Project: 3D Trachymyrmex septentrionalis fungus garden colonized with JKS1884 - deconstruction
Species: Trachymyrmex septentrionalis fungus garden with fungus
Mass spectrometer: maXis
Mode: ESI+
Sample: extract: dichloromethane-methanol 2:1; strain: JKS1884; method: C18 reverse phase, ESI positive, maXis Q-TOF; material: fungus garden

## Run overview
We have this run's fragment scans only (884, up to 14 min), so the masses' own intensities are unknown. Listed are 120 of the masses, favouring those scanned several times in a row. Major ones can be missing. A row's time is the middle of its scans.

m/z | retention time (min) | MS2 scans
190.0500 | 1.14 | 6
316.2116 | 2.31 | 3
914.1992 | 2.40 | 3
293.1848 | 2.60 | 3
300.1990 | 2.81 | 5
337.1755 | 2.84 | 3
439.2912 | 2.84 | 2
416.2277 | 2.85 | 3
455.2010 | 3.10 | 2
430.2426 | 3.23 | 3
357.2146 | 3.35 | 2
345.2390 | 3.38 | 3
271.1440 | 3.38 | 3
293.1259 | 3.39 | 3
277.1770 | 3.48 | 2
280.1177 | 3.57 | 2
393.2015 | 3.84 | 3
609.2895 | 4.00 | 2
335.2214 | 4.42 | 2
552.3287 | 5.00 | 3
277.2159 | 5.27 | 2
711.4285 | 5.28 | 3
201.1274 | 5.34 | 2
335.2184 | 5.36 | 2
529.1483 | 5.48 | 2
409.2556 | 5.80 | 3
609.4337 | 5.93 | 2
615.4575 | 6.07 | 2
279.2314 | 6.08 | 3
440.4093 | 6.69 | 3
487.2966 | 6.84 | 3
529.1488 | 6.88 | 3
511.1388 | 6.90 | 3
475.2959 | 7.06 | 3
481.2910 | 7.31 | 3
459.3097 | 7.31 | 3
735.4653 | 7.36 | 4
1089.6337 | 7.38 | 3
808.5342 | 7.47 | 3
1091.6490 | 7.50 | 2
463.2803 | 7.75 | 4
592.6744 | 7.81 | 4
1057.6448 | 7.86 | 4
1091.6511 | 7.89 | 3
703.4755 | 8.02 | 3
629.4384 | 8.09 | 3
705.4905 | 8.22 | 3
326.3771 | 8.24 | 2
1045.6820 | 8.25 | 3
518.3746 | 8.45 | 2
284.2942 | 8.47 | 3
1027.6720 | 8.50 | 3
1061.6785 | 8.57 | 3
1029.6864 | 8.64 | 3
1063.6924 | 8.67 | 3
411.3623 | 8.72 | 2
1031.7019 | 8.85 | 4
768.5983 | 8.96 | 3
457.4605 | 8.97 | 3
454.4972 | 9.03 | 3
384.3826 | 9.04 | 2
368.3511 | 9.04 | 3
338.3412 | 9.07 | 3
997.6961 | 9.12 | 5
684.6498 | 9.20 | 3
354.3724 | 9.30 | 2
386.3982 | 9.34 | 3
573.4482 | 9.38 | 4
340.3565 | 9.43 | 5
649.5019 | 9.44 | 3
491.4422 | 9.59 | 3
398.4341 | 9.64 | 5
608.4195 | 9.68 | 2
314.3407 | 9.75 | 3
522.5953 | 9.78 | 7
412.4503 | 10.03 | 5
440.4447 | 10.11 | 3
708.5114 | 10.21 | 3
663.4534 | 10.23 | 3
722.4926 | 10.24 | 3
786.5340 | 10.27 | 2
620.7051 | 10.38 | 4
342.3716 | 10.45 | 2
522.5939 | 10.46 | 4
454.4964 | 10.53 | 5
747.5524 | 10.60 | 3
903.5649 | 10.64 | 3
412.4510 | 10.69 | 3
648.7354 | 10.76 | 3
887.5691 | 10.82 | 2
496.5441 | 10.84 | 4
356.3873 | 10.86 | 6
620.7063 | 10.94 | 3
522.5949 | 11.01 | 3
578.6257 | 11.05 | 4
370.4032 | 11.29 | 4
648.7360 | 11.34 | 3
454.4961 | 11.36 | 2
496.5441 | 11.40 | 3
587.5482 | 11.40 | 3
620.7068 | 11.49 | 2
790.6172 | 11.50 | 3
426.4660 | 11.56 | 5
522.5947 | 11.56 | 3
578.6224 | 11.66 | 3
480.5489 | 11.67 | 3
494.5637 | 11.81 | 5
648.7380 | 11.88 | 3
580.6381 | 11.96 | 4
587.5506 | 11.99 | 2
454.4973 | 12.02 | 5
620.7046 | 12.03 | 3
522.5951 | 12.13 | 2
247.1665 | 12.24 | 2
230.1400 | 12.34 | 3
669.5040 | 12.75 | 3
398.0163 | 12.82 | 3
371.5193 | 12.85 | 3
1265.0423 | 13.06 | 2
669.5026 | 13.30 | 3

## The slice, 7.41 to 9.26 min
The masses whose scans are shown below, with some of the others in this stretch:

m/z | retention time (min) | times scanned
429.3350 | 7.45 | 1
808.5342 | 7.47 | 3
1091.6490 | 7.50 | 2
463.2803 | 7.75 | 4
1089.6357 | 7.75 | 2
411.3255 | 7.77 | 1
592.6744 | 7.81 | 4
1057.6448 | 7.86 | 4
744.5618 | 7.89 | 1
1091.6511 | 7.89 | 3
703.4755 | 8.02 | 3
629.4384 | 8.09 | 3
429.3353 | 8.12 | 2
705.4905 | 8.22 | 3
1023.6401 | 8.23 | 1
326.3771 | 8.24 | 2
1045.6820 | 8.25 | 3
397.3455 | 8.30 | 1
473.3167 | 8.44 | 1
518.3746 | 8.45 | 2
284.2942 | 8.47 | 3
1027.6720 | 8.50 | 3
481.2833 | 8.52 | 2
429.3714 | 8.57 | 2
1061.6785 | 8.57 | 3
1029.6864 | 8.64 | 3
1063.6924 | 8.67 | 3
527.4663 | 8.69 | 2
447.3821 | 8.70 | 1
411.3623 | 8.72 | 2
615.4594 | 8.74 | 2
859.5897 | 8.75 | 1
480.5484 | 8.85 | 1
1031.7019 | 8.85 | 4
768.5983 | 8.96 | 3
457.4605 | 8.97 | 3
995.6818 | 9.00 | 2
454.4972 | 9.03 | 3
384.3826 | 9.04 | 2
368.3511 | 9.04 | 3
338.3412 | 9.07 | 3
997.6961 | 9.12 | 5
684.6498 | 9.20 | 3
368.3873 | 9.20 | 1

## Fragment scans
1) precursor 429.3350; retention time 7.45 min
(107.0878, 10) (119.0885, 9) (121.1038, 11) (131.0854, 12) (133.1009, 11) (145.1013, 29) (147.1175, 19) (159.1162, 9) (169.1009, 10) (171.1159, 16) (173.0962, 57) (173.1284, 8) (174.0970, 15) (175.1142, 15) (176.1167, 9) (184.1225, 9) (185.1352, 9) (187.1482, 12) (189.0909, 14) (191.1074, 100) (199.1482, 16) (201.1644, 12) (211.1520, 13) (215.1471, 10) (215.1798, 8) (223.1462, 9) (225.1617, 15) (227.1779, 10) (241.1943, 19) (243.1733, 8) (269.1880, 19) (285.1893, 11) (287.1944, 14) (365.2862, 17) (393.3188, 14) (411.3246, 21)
Ion formula C28H45O3+; adduct and structure open. Confidence 1.00.

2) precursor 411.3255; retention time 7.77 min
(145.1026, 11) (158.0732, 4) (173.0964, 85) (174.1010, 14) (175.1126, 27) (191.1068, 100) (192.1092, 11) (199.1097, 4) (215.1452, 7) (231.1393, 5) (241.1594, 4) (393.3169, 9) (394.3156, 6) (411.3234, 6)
Ion formula C28H43O2+; adduct and structure open. Confidence 1.00.

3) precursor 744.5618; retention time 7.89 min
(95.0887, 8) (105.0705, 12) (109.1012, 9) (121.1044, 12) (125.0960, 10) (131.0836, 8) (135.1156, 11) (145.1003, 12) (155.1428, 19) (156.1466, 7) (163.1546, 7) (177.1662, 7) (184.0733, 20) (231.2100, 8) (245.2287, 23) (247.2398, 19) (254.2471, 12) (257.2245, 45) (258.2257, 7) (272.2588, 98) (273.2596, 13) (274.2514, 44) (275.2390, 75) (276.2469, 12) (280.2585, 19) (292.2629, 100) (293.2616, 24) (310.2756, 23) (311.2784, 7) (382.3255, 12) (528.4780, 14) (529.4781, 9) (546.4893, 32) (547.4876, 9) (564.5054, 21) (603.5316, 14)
Lipid HexCer 35:2;O4 (C41H77NO10, [M+H]+); chains and positions are not fixed. Confidence 0.90.

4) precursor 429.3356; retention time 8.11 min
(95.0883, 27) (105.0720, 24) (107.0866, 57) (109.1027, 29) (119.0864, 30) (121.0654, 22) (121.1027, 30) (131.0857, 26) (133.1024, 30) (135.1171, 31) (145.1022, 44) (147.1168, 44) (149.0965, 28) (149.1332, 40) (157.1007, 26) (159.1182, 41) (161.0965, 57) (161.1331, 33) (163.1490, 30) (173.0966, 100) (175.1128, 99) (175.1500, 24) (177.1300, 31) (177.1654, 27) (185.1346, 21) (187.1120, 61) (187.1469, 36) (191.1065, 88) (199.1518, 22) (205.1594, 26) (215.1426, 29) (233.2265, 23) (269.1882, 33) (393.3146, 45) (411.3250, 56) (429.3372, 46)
Assigned product ions: 191.1065 C12H15O2+, 175.1128 C12H15O+, 173.0966 C12H13O+. C28H45O3+; most likely C28H44O3 as [M+H]+. No structure assigned. Confidence 0.77. Class: Steroids and steroid derivatives.
Chance of each structure for C28H44O3 [M+H]+:
  Ergosterol peroxide, CC(C)C(C)C=CC(C)C1CCC2C1(C)CCC1C23C=CC2(CC(O)CCC12C)OO3 (0.31)
  CC(C)CC=CC(C)C1CCC2C1(C)CCC1C23C=CC2(CC(C)(O)CCC12C)OO3 (0.09)
  CC(C)C(C)C=CC(C)C1CCC2(C)C1CCC1C3(C)CCC(O)CC34C=CC12OO4 (0.04)
  none of these (0.56)

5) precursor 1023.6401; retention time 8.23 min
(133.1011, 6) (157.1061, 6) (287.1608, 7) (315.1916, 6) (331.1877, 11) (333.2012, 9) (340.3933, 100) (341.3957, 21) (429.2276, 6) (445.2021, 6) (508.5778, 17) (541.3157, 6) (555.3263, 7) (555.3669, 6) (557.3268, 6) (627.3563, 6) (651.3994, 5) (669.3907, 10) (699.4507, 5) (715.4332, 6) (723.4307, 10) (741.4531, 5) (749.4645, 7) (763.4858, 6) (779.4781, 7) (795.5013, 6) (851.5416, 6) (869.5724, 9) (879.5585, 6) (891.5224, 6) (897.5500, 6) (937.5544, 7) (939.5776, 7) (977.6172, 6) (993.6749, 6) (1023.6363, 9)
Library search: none. No confident formula. Small ions: 133.1011 C10H13+.

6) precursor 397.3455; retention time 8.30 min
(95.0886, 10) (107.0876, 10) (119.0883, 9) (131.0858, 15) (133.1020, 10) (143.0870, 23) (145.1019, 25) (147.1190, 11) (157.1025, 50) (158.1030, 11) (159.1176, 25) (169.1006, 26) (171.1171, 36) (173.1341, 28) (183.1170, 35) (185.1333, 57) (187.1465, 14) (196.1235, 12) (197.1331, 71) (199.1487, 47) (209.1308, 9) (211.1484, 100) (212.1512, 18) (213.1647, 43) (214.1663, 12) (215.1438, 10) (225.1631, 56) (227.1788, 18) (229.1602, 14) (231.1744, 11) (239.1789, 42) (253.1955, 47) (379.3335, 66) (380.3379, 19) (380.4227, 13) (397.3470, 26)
Ion formula C28H45O+; adduct and structure open. Confidence 1.00. Class: Steroids and steroid derivatives.

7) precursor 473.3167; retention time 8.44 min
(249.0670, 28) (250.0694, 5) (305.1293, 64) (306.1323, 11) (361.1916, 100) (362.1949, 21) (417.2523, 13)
Assigned product ions: 361.1916 C21H30O3P+, 305.1293 C17H22O3P+, 249.0670 C13H14O3P+. C29H46O3P+; most likely C29H45O3P as [M+H]+. No structure assigned. Confidence 0.94.
Chance of each structure for C29H45O3P [M+H]+:
  CC(C)(C)c1ccc(OP(C)(=O)Oc2ccc(C(C)(C)C)cc2C(C)(C)C)c(C(C)(C)C)c1 (0.25)
  bis(2,4-ditert-butylphenyl) methyl phosphite, COP(Oc1ccc(C(C)(C)C)cc1C(C)(C)C)Oc1ccc(C(C)(C)C)cc1C(C)(C)C (0.14)
  Cc1cc(C(C)(C)C)c(OP(O)Oc2ccc(C(C)(C)C)cc2C(C)(C)C)c(C(C)(C)C)c1 (0.11)
  none of these (0.50)

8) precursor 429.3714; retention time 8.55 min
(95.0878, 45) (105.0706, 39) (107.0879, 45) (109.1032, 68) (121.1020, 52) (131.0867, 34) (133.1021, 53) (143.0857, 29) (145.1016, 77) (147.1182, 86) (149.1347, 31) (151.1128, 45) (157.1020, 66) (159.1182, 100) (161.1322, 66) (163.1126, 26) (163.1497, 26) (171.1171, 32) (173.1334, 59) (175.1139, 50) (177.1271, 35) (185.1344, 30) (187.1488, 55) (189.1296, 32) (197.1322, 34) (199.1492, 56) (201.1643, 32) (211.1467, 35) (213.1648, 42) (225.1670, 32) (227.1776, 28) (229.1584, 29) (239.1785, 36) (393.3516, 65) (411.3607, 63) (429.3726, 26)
Ion formula C29H49O2+; adduct and structure open. Confidence 1.00.

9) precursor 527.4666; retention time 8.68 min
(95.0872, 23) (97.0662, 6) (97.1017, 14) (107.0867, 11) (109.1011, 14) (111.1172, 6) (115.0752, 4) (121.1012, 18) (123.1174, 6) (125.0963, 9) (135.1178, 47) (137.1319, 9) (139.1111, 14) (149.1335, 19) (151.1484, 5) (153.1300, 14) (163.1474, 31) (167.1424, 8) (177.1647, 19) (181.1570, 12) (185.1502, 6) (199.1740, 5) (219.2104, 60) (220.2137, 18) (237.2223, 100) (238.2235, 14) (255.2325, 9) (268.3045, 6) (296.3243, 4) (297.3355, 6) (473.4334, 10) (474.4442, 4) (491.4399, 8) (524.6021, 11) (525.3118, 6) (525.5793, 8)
C32H63O5+; most likely C32H62O5 as [M+H]+. No structure assigned. Confidence 0.94.
Chance of each structure for C32H62O5 [M+H]+:
  16-(16-hydroxyhexadecanoyloxy)hexadecanoic acid, O=C(O)CCCCCCCCCCCCCCCOC(=O)CCCCCCCCCCCCCCCO (0.44)
  none of these (0.56)

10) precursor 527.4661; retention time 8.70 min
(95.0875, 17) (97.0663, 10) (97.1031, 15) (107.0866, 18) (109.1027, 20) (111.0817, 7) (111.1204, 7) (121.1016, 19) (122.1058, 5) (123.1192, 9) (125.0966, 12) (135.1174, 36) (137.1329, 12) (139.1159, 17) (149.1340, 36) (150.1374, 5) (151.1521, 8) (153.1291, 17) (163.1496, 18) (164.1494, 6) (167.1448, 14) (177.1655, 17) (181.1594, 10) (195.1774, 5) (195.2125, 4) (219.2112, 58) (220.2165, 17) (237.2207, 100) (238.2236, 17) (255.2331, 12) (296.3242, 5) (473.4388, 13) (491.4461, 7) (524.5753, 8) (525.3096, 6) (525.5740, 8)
Peaks explained: 237.2207 C16H29O+, 219.2112 C16H27+. C32H63O5+; most likely C32H62O5 as [M+H]+. No structure assigned. Confidence 0.95.
Chance of each structure for C32H62O5 [M+H]+:
  16-(16-hydroxyhexadecanoyloxy)hexadecanoic acid, O=C(O)CCCCCCCCCCCCCCCOC(=O)CCCCCCCCCCCCCCCO (0.44)
  none of these (0.56)

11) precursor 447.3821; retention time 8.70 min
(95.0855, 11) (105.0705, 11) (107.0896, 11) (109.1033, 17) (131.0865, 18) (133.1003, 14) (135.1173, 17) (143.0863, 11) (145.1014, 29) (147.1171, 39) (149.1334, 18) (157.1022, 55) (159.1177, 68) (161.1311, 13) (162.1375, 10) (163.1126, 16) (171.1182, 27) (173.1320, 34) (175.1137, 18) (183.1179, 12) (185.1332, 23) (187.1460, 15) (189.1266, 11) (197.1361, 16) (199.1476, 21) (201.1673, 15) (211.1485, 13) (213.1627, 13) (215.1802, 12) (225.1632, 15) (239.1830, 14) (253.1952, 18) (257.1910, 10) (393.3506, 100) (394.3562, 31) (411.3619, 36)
C29H51O3+; most likely C29H50O3 as [M+H]+. No structure assigned. Confidence 0.98.

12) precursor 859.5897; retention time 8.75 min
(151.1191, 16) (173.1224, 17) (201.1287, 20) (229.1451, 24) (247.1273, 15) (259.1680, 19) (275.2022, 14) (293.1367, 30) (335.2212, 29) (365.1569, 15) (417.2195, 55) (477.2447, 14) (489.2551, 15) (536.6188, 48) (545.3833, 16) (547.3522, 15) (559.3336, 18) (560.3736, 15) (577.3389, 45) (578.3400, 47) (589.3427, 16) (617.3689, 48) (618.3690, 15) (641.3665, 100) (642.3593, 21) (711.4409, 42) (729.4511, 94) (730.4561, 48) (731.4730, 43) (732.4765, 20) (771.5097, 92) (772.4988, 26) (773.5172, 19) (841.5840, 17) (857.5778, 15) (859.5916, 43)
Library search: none. No confident formula. Mass differences fit H2O to 841.5840.

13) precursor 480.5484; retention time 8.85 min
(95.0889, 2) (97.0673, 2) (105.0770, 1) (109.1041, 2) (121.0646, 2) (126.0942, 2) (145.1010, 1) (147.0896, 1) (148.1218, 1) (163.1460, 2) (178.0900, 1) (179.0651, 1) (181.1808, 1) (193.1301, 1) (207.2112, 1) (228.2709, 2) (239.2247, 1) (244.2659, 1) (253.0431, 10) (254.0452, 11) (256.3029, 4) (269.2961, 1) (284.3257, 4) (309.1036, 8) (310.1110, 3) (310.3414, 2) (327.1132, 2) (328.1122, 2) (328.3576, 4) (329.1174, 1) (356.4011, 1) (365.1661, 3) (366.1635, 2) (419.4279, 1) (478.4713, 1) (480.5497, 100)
Ion formula probably C33H70N+. This scan alone may not settle the call.

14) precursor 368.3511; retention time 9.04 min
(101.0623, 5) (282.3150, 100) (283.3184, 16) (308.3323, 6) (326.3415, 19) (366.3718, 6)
Fragment formulas: 326.3415 C21H44NO+, 282.3150 C19H40N+. Ion formula C23H46NO2+; adduct and structure open. Confidence 0.99.

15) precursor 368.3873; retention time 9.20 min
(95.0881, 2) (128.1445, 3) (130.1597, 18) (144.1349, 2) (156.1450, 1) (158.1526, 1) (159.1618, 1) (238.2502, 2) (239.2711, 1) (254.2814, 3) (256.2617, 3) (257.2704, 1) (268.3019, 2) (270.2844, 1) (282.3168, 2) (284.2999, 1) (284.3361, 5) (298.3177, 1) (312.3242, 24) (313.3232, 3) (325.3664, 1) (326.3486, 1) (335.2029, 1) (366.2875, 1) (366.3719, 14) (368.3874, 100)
Ion formula C24H50NO+; adduct and structure open. This scan alone may not settle the call.

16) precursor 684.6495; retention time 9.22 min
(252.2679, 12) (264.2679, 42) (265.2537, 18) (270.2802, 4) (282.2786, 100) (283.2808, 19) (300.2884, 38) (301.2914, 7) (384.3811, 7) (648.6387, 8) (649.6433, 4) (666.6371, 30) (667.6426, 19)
Fragments: 282.2786 C18H36NO+, 264.2679 C18H34N+. Tentatively the lipid Cer 42:0;O4 (C42H85NO5, [M+H]+). Confidence 0.53.

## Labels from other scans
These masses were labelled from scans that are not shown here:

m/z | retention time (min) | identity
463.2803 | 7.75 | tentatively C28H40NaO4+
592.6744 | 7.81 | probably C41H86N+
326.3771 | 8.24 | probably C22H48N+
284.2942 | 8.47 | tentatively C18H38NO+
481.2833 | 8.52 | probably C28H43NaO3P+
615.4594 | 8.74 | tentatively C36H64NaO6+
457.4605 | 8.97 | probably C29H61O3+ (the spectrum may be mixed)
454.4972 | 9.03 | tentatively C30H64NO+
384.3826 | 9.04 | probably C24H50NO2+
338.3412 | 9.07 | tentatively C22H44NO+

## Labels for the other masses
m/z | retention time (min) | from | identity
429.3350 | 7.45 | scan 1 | C28H45O3+
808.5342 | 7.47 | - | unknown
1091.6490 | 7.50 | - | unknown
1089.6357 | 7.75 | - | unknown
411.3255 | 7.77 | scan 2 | C28H43O2+
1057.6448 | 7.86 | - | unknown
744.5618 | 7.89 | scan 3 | HexCer 35:2;O4, C41H77NO10 [M+H]+
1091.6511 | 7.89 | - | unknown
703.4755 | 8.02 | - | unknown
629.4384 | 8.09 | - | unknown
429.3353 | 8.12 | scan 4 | probably C28H44O3 [M+H]+
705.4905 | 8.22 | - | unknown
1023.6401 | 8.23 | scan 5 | unknown
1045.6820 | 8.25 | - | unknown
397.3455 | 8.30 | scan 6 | C28H45O+
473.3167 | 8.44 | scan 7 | probably C29H45O3P [M+H]+
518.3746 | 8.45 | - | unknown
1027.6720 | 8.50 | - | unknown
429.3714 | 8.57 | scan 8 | C29H49O2+
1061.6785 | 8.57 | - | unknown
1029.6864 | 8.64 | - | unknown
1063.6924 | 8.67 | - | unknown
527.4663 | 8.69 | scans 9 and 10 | probably C32H62O5 [M+H]+
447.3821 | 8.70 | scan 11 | probably C29H50O3 [M+H]+
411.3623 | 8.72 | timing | probably [M+H-2H2O]+ of the molecule that gives 447.3821 (C29H50O3)
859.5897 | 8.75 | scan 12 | unknown
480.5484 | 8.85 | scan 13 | tentatively C33H70N+
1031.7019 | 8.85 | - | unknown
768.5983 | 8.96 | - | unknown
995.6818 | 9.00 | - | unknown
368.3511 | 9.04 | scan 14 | C23H46NO2+
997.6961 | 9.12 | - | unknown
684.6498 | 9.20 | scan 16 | tentatively Cer 42:0;O4, C42H85NO5 [M+H]+
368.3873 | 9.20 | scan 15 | probably C24H50NO+

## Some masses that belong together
- At 8.70 min, 2 masses probably come from one molecule, C29H50O3: 447.3821 [M+H]+ and 411.3623 [M+H-2H2O]+.